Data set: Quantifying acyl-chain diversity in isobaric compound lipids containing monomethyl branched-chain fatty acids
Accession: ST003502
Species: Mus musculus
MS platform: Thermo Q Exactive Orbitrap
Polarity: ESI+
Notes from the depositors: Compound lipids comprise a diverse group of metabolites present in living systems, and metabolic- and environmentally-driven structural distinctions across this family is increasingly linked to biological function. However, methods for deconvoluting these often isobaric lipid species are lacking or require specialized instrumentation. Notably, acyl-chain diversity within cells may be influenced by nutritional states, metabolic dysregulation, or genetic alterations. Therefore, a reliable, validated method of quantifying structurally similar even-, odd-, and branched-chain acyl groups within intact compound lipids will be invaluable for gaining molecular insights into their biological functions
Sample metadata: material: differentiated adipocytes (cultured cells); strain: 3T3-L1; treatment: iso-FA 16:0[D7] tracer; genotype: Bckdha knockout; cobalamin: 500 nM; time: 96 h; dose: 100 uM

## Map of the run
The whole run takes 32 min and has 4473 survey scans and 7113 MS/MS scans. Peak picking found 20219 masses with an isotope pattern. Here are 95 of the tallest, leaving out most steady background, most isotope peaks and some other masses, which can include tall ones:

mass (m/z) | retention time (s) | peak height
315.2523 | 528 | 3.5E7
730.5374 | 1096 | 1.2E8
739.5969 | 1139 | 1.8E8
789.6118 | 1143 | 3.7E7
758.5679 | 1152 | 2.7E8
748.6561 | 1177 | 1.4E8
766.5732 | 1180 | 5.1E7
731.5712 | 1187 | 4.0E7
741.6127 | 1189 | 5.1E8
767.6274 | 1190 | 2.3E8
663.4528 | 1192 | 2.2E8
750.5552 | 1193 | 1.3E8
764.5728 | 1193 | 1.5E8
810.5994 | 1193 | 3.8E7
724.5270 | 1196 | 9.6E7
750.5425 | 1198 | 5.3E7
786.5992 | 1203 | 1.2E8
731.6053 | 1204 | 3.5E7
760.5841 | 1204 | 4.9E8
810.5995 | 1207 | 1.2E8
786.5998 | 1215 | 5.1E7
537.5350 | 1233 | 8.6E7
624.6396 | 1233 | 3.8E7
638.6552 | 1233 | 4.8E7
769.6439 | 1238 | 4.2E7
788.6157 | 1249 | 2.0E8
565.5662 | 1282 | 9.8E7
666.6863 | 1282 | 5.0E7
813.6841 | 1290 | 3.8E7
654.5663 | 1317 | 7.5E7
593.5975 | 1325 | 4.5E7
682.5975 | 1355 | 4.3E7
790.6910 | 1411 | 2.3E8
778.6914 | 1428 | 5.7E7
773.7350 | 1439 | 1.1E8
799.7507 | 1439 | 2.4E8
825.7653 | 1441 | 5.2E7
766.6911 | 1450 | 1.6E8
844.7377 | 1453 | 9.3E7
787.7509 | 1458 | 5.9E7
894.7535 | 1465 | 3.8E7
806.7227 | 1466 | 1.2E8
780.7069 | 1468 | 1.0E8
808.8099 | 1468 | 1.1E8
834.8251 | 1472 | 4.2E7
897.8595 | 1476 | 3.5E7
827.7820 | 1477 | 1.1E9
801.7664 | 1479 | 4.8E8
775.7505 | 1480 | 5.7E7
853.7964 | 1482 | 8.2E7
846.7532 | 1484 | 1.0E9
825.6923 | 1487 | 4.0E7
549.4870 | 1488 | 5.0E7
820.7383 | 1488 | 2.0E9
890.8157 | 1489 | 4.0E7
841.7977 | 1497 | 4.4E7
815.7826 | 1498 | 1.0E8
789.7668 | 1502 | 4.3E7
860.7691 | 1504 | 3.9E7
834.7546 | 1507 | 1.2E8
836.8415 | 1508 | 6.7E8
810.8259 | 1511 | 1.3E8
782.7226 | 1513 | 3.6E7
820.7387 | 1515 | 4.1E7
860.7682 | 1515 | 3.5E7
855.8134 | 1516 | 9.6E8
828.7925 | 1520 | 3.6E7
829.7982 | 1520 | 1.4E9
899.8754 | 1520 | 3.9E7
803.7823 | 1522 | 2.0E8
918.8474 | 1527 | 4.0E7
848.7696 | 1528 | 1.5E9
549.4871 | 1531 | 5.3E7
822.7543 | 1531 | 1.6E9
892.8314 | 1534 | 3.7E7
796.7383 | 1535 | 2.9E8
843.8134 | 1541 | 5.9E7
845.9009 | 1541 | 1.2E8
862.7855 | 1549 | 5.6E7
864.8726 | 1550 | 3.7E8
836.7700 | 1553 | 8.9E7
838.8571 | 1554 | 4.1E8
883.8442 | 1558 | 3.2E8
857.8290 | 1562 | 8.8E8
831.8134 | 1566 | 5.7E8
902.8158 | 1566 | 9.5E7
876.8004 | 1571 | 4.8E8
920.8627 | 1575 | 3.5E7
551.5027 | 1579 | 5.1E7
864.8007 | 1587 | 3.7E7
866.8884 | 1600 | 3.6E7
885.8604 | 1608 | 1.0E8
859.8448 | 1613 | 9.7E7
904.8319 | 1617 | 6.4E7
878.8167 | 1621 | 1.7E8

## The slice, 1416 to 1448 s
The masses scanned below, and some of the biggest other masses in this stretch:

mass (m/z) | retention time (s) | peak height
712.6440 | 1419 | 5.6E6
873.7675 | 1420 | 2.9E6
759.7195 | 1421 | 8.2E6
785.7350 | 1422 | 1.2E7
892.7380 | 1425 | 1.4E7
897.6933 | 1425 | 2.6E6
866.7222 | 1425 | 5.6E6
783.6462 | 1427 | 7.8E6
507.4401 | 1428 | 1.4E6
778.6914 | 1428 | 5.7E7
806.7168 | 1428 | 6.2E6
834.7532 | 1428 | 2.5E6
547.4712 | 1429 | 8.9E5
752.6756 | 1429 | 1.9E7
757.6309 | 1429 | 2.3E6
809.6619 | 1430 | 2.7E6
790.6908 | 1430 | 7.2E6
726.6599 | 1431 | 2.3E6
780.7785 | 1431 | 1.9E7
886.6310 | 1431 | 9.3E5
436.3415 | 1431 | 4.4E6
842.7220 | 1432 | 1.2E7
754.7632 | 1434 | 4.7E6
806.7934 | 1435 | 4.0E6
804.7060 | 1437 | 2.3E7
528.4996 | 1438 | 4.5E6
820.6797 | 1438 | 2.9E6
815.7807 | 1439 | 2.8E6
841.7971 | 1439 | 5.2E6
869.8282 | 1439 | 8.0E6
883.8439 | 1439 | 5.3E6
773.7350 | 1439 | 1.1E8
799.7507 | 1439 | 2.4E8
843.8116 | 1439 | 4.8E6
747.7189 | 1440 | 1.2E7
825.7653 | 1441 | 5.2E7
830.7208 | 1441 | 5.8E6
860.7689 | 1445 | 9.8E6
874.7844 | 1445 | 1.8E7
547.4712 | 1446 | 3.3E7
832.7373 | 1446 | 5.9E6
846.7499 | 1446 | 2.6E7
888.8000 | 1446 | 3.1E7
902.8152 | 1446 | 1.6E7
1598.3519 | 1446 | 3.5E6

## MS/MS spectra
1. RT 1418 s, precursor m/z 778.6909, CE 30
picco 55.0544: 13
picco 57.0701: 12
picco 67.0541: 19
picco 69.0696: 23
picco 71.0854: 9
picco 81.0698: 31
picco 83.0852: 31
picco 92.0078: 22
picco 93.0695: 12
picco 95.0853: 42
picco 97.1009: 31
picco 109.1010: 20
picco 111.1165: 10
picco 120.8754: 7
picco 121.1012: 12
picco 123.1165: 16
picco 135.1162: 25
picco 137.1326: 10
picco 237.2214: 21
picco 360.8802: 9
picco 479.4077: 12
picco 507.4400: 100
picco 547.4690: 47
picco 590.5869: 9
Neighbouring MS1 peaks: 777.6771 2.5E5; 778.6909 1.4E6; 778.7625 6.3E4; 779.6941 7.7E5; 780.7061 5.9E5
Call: Lipid: TG 45:2 (C48H88O6, [M+NH4]+). Only the total of carbons and double bonds is known.
Fragment ions:
  55.0544 = C4H7+
  57.0701 = C4H9+
  67.0541 = C5H7+
  69.0696 = C5H9+
  71.0854 = C5H11+
  81.0698 = C6H9+
  83.0852 = C6H11+
  93.0695 = C7H9+
  95.0853 = C7H11+
  97.1009 = C7H13+
  109.1010 = C8H13+
  111.1165 = C8H15+
  121.1012 = C9H13+
  123.1165 = C9H15+
  135.1162 = C10H15+
  137.1326 = C10H17+
  237.2214 = C16H29O+
  479.4077 = C30H55O4+
  507.4400 = C32H59O4+
  547.4690 = C35H63O4+
  590.5869 = C39H76NO2+ (C9H16O4 lost)

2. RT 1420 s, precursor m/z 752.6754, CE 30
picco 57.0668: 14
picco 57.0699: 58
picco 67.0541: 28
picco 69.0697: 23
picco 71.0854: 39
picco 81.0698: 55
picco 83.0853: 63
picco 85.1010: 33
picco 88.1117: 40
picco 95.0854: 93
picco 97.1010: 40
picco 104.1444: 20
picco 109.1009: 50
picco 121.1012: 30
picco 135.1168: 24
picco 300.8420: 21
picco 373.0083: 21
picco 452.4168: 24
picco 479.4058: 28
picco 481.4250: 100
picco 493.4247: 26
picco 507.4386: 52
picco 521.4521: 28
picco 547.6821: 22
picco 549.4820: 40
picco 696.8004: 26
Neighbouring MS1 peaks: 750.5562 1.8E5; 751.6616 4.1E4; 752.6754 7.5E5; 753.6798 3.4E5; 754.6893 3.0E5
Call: Ion formula C46H90NO6+; adduct and structure open. (p = 1.00). Class: Glycerolipids.
Fragment ions:
  57.0699 = C4H9+
  67.0541 = C5H7+
  69.0697 = C5H9+
  71.0854 = C5H11+
  81.0698 = C6H9+
  83.0853 = C6H11+
  85.1010 = C6H13+
  95.0854 = C7H11+
  97.1010 = C7H13+
  109.1009 = C8H13+
  121.1012 = C9H13+
  135.1168 = C10H15+
  481.4250 = C30H57O4+
  493.4247 = C31H57O4+
  507.4386 = C32H59O4+

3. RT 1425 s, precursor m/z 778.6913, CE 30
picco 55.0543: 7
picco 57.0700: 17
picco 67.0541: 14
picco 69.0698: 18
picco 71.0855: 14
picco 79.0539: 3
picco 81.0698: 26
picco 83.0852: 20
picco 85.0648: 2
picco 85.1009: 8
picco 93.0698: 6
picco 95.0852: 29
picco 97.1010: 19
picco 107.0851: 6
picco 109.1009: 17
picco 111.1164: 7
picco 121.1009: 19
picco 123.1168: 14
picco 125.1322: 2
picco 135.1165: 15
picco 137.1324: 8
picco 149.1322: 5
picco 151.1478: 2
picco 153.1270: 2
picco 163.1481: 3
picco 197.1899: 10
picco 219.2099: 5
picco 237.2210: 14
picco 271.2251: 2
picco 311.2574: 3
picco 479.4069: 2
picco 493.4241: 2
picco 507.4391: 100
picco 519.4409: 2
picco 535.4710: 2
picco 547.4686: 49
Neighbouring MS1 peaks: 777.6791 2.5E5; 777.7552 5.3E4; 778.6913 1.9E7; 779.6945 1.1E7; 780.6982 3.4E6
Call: Lipid: TG 45:2 (C48H88O6, [M+NH4]+). Only the total of carbons and double bonds is known.
Fragment ions:
  55.0543 = C4H7+
  57.0700 = C4H9+
  67.0541 = C5H7+
  69.0698 = C5H9+
  71.0855 = C5H11+
  81.0698 = C6H9+
  83.0852 = C6H11+
  85.1009 = C6H13+
  93.0698 = C7H9+
  95.0852 = C7H11+
  97.1010 = C7H13+
  107.0851 = C8H11+
  109.1009 = C8H13+
  111.1164 = C8H15+
  121.1009 = C9H13+
  123.1168 = C9H15+
  135.1165 = C10H15+
  137.1324 = C10H17+
  149.1322 = C11H17+
  197.1899 = C13H25O+
  219.2099 = C16H27+
  237.2210 = C16H29O+
  507.4391 = C32H59O4+
  547.4686 = C35H63O4+

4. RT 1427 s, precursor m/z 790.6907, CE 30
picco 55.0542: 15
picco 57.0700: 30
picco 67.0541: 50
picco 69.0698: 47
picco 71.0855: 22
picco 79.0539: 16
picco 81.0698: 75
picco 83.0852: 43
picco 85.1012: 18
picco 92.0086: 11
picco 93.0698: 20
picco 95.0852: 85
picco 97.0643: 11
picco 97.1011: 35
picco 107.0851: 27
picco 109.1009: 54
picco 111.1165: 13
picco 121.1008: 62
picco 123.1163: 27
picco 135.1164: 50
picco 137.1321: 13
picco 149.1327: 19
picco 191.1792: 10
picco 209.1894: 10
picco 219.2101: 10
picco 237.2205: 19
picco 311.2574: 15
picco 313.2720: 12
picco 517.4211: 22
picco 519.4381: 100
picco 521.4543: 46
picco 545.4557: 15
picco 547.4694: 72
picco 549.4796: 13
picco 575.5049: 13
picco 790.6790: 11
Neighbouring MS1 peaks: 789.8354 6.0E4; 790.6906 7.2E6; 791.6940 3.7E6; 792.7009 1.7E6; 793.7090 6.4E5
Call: Level 3: TG 46:3 | C49H88O6 | [M+NH4]+.
Fragment ions:
  55.0542 = C4H7+
  57.0700 = C4H9+
  67.0541 = C5H7+
  69.0698 = C5H9+
  71.0855 = C5H11+
  79.0539 = C6H7+
  81.0698 = C6H9+
  83.0852 = C6H11+
  85.1012 = C6H13+
  93.0698 = C7H9+
  95.0852 = C7H11+
  97.0643 = C6H9O+
  97.1011 = C7H13+
  107.0851 = C8H11+
  109.1009 = C8H13+
  111.1165 = C8H15+
  121.1008 = C9H13+
  123.1163 = C9H15+
  135.1164 = C10H15+
  137.1321 = C10H17+
  149.1327 = C11H17+
  191.1792 = C14H23+
  209.1894 = C14H25O+
  219.2101 = C16H27+
  237.2205 = C16H29O+
  311.2574 = C19H35O3+
  313.2720 = C19H37O3+
  519.4381 = C33H59O4+
  521.4543 = C33H61O4+
  545.4557 = C35H61O4+
  547.4694 = C35H63O4+

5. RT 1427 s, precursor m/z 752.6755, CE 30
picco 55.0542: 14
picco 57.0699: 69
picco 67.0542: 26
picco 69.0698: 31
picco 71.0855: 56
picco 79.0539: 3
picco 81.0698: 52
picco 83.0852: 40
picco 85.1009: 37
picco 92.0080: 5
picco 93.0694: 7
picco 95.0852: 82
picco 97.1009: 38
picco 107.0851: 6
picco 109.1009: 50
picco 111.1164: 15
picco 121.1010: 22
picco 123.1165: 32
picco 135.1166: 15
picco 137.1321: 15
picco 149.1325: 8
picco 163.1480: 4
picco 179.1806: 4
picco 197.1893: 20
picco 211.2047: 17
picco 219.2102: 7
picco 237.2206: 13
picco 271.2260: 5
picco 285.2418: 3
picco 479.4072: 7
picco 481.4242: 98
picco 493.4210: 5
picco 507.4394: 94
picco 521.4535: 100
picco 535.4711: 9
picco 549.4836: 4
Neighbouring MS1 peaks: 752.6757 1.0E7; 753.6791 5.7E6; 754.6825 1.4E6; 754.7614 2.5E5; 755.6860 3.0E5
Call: triacylglycerol; TG 43:1; C46H86O6; [M+NH4]+.
Fragment ions:
  55.0542 = C4H7+
  57.0699 = C4H9+
  67.0542 = C5H7+
  69.0698 = C5H9+
  71.0855 = C5H11+
  81.0698 = C6H9+
  83.0852 = C6H11+
  85.1009 = C6H13+
  93.0694 = C7H9+
  95.0852 = C7H11+
  97.1009 = C7H13+
  107.0851 = C8H11+
  109.1009 = C8H13+
  111.1164 = C8H15+
  121.1010 = C9H13+
  123.1165 = C9H15+
  135.1166 = C10H15+
  137.1321 = C10H17+
  149.1325 = C11H17+
  163.1480 = C12H19+
  197.1893 = C13H25O+
  211.2047 = C14H27O+
  219.2102 = C16H27+
  237.2206 = C16H29O+
  271.2260 = C16H31O3+
  479.4072 = C30H55O4+
  481.4242 = C30H57O4+
  507.4394 = C32H59O4+
  521.4535 = C33H61O4+
  535.4711 = C34H63O4+

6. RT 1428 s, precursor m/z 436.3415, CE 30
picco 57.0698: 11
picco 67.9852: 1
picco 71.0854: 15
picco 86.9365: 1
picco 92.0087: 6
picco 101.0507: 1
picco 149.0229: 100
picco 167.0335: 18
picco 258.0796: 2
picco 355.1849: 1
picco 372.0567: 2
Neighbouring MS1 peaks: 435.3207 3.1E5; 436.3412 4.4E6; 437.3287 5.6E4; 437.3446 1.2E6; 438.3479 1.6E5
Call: Ion C26H46NO4+, likely [M+NH4]+ of C26H42O4; structure open. (p = 0.92). Class: Benzene and substituted derivatives.
Fragment ions:
  57.0698 = C4H9+
  71.0854 = C5H11+
  149.0229 = C8H5O3+
  167.0335 = C8H7O4+
Chance of each structure for C26H42O4 [M+NH4]+:
  0.11 Dinonyl phthalate, CCCCCCCCCOC(=O)c1ccccc1C(=O)OCCCCCCCCC
  0.05 Octyl decyl phthalate, CCCCCCCCCCOC(=O)c1ccccc1C(=O)OCCCCCCCC
  0.04 1-O-heptyl 2-O-undecyl benzene-1,2-dicarboxylate, CCCCCCCCCCCOC(=O)c1ccccc1C(=O)OCCCCCCC
  0.03 bis(2-ethylheptyl) benzene-1,2-dicarboxylate, CCCCCC(CC)COC(=O)c1ccccc1C(=O)OCC(CC)CCCCC
  0.77 other

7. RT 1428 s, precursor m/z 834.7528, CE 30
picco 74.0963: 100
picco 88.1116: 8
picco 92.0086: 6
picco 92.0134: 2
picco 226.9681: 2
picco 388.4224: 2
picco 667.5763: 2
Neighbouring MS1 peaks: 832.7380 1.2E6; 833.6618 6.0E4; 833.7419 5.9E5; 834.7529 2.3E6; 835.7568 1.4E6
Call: Best ion formula, uncertain: C52H100NO6+. (p = 0.84)

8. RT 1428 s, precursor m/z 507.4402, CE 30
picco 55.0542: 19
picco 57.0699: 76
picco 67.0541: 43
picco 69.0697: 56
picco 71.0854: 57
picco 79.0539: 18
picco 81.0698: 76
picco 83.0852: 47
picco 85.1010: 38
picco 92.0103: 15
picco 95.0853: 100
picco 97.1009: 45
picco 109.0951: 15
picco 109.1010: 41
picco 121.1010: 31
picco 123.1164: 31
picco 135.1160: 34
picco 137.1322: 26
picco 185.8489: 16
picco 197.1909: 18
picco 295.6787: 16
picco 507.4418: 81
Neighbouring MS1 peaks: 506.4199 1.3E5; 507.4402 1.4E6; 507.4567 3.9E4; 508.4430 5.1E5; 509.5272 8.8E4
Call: Elutes with scan 1, which has this ion among its fragments, so it may be a piece formed before the scan. From this scan alone: Ion formula C32H59O4+; adduct and structure open. May be an in-source fragment. (p = 0.96).
Fragment ions:
  55.0542 = C4H7+
  57.0699 = C4H9+
  67.0541 = C5H7+
  69.0697 = C5H9+
  71.0854 = C5H11+
  79.0539 = C6H7+
  81.0698 = C6H9+
  83.0852 = C6H11+
  85.1010 = C6H13+
  95.0853 = C7H11+
  97.1009 = C7H13+
  109.1010 = C8H13+
  121.1010 = C9H13+
  123.1164 = C9H15+
  135.1160 = C10H15+
  137.1322 = C10H17+
  507.4418 = C32H59O4+ (precursor)

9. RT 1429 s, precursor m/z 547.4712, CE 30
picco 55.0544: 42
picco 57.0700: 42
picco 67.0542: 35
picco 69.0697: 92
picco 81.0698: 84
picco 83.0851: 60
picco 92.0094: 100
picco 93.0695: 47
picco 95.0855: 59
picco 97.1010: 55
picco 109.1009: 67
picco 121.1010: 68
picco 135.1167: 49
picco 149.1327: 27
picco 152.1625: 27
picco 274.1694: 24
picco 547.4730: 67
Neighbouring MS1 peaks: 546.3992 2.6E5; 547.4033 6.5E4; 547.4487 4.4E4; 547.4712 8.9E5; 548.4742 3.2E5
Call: Ion C35H63O4+, likely [M+H-H2O]+ of C35H64O5; structure open. (p = 0.91). Class: Glycerolipids.
Fragment ions:
  55.0544 = C4H7+
  57.0700 = C4H9+
  67.0542 = C5H7+
  69.0697 = C5H9+
  81.0698 = C6H9+
  83.0851 = C6H11+
  93.0695 = C7H9+
  95.0855 = C7H11+
  97.1010 = C7H13+
  109.1009 = C8H13+
  121.1010 = C9H13+
  135.1167 = C10H15+
  149.1327 = C11H17+
  547.4730 = C35H63O4+ (precursor)

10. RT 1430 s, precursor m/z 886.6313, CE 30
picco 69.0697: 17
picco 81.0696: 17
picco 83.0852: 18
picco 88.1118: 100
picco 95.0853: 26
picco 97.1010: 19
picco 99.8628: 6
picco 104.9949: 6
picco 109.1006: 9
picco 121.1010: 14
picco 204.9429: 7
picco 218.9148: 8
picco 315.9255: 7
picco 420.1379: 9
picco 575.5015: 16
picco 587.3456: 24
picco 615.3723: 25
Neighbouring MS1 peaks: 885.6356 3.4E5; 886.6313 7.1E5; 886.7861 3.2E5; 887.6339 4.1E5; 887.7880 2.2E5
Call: Fragments with one fitting formula: 121.1010 C9H13+, 109.1006 C8H13+, 97.1010 C7H13+, 95.0853 C7H11+, 88.1118 C5H14N+, 83.0852 C6H11+, 81.0696 C6H9+, 69.0697 C5H9+.

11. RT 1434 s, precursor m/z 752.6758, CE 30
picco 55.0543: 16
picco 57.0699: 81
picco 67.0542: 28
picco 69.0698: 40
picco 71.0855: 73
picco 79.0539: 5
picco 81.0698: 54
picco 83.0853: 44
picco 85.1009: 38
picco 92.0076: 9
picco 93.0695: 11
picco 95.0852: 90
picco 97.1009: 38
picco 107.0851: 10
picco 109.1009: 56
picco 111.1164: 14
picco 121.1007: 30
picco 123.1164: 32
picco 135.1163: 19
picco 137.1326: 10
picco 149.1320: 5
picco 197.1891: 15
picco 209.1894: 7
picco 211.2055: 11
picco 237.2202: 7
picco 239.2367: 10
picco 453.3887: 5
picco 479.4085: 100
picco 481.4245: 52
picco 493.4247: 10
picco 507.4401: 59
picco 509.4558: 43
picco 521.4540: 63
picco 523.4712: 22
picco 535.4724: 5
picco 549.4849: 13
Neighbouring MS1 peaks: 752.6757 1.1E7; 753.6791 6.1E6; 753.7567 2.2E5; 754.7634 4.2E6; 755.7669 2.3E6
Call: triacylglycerol; TG 43:1; C46H86O6; [M+NH4]+.
Fragment ions:
  55.0543 = C4H7+
  57.0699 = C4H9+
  67.0542 = C5H7+
  69.0698 = C5H9+
  71.0855 = C5H11+
  79.0539 = C6H7+
  81.0698 = C6H9+
  83.0853 = C6H11+
  85.1009 = C6H13+
  93.0695 = C7H9+
  95.0852 = C7H11+
  97.1009 = C7H13+
  107.0851 = C8H11+
  109.1009 = C8H13+
  111.1164 = C8H15+
  121.1007 = C9H13+
  123.1164 = C9H15+
  135.1163 = C10H15+
  137.1326 = C10H17+
  149.1320 = C11H17+
  197.1891 = C13H25O+
  209.1894 = C14H25O+
  211.2055 = C14H27O+
  237.2202 = C16H29O+
  239.2367 = C16H31O+
  479.4085 = C30H55O4+
  481.4245 = C30H57O4+
  493.4247 = C31H57O4+
  507.4401 = C32H59O4+
  509.4558 = C32H61O4+
  521.4540 = C33H61O4+
  523.4712 = C33H63O4+
  535.4724 = C34H63O4+
  549.4849 = C35H65O4+

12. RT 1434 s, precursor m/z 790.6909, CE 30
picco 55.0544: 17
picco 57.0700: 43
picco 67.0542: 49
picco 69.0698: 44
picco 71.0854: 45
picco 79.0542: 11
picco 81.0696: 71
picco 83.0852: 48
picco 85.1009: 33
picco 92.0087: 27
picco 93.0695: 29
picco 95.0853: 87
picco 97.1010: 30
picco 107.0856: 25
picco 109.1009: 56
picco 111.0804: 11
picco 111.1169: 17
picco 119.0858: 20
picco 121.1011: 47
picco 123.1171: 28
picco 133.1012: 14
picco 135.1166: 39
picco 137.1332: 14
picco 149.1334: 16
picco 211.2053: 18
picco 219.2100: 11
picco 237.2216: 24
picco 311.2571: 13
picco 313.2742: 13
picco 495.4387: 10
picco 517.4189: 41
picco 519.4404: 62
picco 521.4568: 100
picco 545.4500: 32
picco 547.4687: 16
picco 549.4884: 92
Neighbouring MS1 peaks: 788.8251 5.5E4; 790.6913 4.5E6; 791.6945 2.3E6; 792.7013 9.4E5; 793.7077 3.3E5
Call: [M+NH4]+ of TG 46:3, C49H88O6 (rule-based lipid annotation).
Fragment ions:
  55.0544 = C4H7+
  57.0700 = C4H9+
  67.0542 = C5H7+
  69.0698 = C5H9+
  71.0854 = C5H11+
  79.0542 = C6H7+
  81.0696 = C6H9+
  83.0852 = C6H11+
  85.1009 = C6H13+
  93.0695 = C7H9+
  95.0853 = C7H11+
  97.1010 = C7H13+
  107.0856 = C8H11+
  109.1009 = C8H13+
  111.0804 = C7H11O+
  111.1169 = C8H15+
  119.0858 = C9H11+
  121.1011 = C9H13+
  123.1171 = C9H15+
  133.1012 = C10H13+
  135.1166 = C10H15+
  211.2053 = C14H27O+
  219.2100 = C16H27+
  237.2216 = C16H29O+
  311.2571 = C19H35O3+
  495.4387 = C31H59O4+
  519.4404 = C33H59O4+
  521.4568 = C33H61O4+
  547.4687 = C35H63O4+

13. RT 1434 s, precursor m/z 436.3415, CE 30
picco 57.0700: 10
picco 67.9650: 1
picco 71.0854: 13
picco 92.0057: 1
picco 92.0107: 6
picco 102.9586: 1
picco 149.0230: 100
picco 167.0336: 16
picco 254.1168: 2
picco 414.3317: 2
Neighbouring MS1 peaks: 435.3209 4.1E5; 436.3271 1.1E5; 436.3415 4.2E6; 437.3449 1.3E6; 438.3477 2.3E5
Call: Ion C26H46NO4+, likely [M+NH4]+ of C26H42O4; structure open. (p = 0.92).
Fragment ions:
  57.0700 = C4H9+
  71.0854 = C5H11+
  149.0230 = C8H5O3+
  167.0336 = C8H7O4+
Chance of each structure for C26H42O4 [M+NH4]+:
  0.11 Dinonyl phthalate, CCCCCCCCCOC(=O)c1ccccc1C(=O)OCCCCCCCCC
  0.05 Octyl decyl phthalate, CCCCCCCCCCOC(=O)c1ccccc1C(=O)OCCCCCCCC
  0.04 1-O-heptyl 2-O-undecyl benzene-1,2-dicarboxylate, CCCCCCCCCCCOC(=O)c1ccccc1C(=O)OCCCCCCC
  0.03 bis(2-ethylheptyl) benzene-1,2-dicarboxylate, CCCCCC(CC)COC(=O)c1ccccc1C(=O)OCC(CC)CCCCC
  0.77 other

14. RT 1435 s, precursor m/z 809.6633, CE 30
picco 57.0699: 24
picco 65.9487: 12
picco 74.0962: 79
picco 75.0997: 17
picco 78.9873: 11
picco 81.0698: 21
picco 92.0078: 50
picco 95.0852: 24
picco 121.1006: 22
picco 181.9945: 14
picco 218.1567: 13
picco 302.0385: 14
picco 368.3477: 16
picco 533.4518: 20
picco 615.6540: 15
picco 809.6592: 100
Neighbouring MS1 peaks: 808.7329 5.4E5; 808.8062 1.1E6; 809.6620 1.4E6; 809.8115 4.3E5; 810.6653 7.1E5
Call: Ion formula C50H90NaO6+; adduct and structure open. A better scan would help confirm this.

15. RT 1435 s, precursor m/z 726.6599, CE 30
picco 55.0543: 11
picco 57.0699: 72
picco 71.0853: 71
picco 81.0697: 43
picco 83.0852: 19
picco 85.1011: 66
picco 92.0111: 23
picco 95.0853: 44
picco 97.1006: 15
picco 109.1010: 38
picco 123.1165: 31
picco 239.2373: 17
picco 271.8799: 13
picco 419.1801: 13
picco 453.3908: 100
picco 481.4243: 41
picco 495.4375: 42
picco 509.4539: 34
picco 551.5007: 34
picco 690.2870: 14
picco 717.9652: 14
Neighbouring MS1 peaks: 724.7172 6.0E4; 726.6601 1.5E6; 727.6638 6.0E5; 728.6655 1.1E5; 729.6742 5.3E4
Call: [M+NH4]+ of TG 41:0, C44H84O6 (rule-based lipid annotation).
Fragment ions:
  55.0543 = C4H7+
  57.0699 = C4H9+
  71.0853 = C5H11+
  81.0697 = C6H9+
  83.0852 = C6H11+
  85.1011 = C6H13+
  95.0853 = C7H11+
  97.1006 = C7H13+
  109.1010 = C8H13+
  123.1165 = C9H15+
  239.2373 = C16H31O+
  481.4243 = C30H57O4+
  509.4539 = C32H61O4+
  551.5007 = C35H67O4+ (C9H21NO2 lost)

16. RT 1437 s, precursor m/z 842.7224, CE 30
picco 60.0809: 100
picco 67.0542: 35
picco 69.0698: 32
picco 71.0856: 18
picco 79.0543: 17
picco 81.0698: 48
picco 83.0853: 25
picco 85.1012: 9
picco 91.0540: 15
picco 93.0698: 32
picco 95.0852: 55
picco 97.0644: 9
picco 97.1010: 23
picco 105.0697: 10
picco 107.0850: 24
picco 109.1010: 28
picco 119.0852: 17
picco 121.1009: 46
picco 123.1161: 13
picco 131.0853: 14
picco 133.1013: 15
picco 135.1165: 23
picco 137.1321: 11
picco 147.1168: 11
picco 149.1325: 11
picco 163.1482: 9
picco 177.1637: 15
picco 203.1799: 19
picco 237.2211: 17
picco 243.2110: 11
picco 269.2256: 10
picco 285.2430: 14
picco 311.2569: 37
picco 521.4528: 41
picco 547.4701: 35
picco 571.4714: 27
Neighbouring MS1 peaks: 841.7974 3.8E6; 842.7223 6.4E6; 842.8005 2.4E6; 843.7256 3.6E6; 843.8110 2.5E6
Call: Ion formula C53H96NO6+; adduct and structure open. (p = 0.99). Class: Glycerolipids.
Fragment ions:
  67.0542 = C5H7+
  69.0698 = C5H9+
  71.0856 = C5H11+
  79.0543 = C6H7+
  81.0698 = C6H9+
  83.0853 = C6H11+
  85.1012 = C6H13+
  91.0540 = C7H7+
  93.0698 = C7H9+
  95.0852 = C7H11+
  97.0644 = C6H9O+
  97.1010 = C7H13+
  105.0697 = C8H9+
  107.0850 = C8H11+
  109.1010 = C8H13+
  119.0852 = C9H11+
  121.1009 = C9H13+
  123.1161 = C9H15+
  131.0853 = C10H11+
  133.1013 = C10H13+
  135.1165 = C10H15+
  137.1321 = C10H17+
  147.1168 = C11H15+
  149.1325 = C11H17+
  163.1482 = C12H19+
  177.1637 = C13H21+
  237.2211 = C16H29O+
  243.2110 = C18H27+
  269.2256 = C20H29+
  311.2569 = C19H35O3+
  547.4701 = C35H63O4+
  571.4714 = C37H63O4+

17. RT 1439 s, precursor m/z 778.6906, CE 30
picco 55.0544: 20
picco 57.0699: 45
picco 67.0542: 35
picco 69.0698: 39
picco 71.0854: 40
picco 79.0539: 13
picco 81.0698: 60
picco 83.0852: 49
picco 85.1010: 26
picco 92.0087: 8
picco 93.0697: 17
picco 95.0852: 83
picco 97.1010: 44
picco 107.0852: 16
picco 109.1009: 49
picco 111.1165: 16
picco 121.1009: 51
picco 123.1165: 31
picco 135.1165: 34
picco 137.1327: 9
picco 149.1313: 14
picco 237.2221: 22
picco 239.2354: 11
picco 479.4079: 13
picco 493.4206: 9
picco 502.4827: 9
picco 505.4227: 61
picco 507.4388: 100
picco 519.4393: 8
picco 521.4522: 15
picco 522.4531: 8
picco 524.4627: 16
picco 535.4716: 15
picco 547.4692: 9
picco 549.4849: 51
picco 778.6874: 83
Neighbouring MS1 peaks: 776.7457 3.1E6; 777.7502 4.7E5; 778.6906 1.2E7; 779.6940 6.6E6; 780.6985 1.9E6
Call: Lipid: TG 45:2 (C48H88O6, [M+NH4]+).
Fragment ions:
  55.0544 = C4H7+
  57.0699 = C4H9+
  67.0542 = C5H7+
  69.0698 = C5H9+
  71.0854 = C5H11+
  79.0539 = C6H7+
  81.0698 = C6H9+
  83.0852 = C6H11+
  85.1010 = C6H13+
  93.0697 = C7H9+
  95.0852 = C7H11+
  97.1010 = C7H13+
  107.0852 = C8H11+
  109.1009 = C8H13+
  111.1165 = C8H15+
  121.1009 = C9H13+
  123.1165 = C9H15+
  135.1165 = C10H15+
  137.1327 = C10H17+
  149.1313 = C11H17+
  239.2354 = C16H31O+
  479.4079 = C30H55O4+
  502.4827 = C30H64NO4+
  505.4227 = C32H57O4+
  507.4388 = C32H59O4+
  519.4393 = C33H59O4+
  535.4716 = C34H63O4+
  547.4692 = C35H63O4+
  549.4849 = C35H65O4+
  778.6874 = C48H92NO6+ (precursor)

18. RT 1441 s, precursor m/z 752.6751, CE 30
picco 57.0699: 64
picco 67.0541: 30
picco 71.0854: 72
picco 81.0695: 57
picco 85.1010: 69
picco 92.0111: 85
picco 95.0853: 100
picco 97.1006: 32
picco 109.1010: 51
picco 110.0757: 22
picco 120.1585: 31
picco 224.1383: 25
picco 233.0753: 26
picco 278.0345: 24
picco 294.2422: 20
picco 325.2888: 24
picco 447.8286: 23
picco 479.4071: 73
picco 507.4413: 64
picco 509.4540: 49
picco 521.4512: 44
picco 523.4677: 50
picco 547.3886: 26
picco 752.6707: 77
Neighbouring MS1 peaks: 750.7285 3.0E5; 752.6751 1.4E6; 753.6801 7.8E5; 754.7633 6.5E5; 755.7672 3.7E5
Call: Ion formula C46H90NO6+; adduct and structure open. (p = 0.97).
Fragment ions:
  57.0699 = C4H9+
  67.0541 = C5H7+
  71.0854 = C5H11+
  81.0695 = C6H9+
  85.1010 = C6H13+
  95.0853 = C7H11+
  97.1006 = C7H13+
  109.1010 = C8H13+
  294.2422 = C18H32NO2+
  325.2888 = C24H37+
  479.4071 = C30H55O4+
  509.4540 = C32H61O4+
  752.6707 = C46H90NO6+ (precursor)

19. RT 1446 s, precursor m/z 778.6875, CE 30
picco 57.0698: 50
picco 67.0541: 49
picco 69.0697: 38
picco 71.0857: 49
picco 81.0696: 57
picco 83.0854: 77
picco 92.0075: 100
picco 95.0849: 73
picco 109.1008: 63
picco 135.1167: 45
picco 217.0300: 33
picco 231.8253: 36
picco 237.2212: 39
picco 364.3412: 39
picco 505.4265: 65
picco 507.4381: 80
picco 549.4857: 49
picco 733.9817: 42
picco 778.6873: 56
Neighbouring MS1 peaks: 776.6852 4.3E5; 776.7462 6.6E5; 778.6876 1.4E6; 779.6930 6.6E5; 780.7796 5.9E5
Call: Level 3: TG 45:2 | C48H88O6 | [M+NH4]+.
Fragment ions:
  57.0698 = C4H9+
  67.0541 = C5H7+
  69.0697 = C5H9+
  71.0857 = C5H11+
  81.0696 = C6H9+
  83.0854 = C6H11+
  95.0849 = C7H11+
  109.1008 = C8H13+
  135.1167 = C10H15+
  237.2212 = C16H29O+
  507.4381 = C32H59O4+
  549.4857 = C35H65O4+
  778.6873 = C48H92NO6+ (precursor)

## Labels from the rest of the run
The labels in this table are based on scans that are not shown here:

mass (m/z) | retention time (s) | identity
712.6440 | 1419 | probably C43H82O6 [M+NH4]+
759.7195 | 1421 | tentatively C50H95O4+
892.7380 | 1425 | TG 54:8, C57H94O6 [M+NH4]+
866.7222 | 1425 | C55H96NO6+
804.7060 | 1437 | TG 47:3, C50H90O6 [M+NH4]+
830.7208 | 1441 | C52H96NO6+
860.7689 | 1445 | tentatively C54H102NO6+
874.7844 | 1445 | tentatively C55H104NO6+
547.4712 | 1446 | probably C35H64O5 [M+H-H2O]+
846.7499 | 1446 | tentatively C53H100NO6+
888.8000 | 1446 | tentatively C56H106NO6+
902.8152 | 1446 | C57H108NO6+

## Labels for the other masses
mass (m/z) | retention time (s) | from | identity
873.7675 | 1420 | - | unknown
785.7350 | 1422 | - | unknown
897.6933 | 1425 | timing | probably [M+Na]+ of the molecule that gives 892.7380 (TG 54:8)
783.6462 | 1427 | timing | probably [M+Na]+ of the molecule that gives 778.6914 (TG 45:2)
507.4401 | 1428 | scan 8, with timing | C32H59O4+, probably an in-source fragment of the molecule that gives 778.6914 (TG 45:2)
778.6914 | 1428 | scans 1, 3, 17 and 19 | TG 45:2, C48H88O6 [M+NH4]+
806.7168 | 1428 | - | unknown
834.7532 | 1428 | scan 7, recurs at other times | tentatively C52H100NO6+ (perhaps background, or a peak's tail)
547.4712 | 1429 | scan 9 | probably C35H64O5 [M+H-H2O]+
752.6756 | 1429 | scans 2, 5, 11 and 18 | TG 43:1, C46H86O6 [M+NH4]+
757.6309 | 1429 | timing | probably [M+Na]+ of the molecule that gives 752.6756 (TG 43:1)
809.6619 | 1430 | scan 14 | probably C50H90NaO6+
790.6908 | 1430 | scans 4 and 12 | TG 46:3, C49H88O6 [M+NH4]+
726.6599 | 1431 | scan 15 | TG 41:0, C44H84O6 [M+NH4]+
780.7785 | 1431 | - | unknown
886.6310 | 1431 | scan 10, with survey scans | probably an isotope peak of 884.6330
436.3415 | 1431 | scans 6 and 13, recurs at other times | probably C26H42O4 [M+NH4]+ (perhaps background, or a peak's tail)
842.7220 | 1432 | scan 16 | C53H96NO6+
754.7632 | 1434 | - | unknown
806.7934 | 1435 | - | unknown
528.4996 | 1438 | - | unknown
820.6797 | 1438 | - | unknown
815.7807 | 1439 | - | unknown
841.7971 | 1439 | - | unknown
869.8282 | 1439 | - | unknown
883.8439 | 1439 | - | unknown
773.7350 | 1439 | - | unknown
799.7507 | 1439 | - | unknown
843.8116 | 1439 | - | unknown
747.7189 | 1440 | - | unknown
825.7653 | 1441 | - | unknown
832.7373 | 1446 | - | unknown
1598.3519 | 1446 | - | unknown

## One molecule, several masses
- At 1425 s, 2 masses probably come from one molecule, TG 54:8 (C57H94O6): 892.7380 [M+NH4]+ and 897.6933 [M+Na]+.
- At 1428 s, 3 masses probably come from one molecule, TG 45:2 (C48H88O6): 778.6914 [M+NH4]+, 783.6462 [M+Na]+ and 507.4401 fragment.
- At 1429 s, 2 masses probably come from one molecule, TG 43:1 (C46H86O6): 752.6756 [M+NH4]+ and 757.6309 [M+Na]+.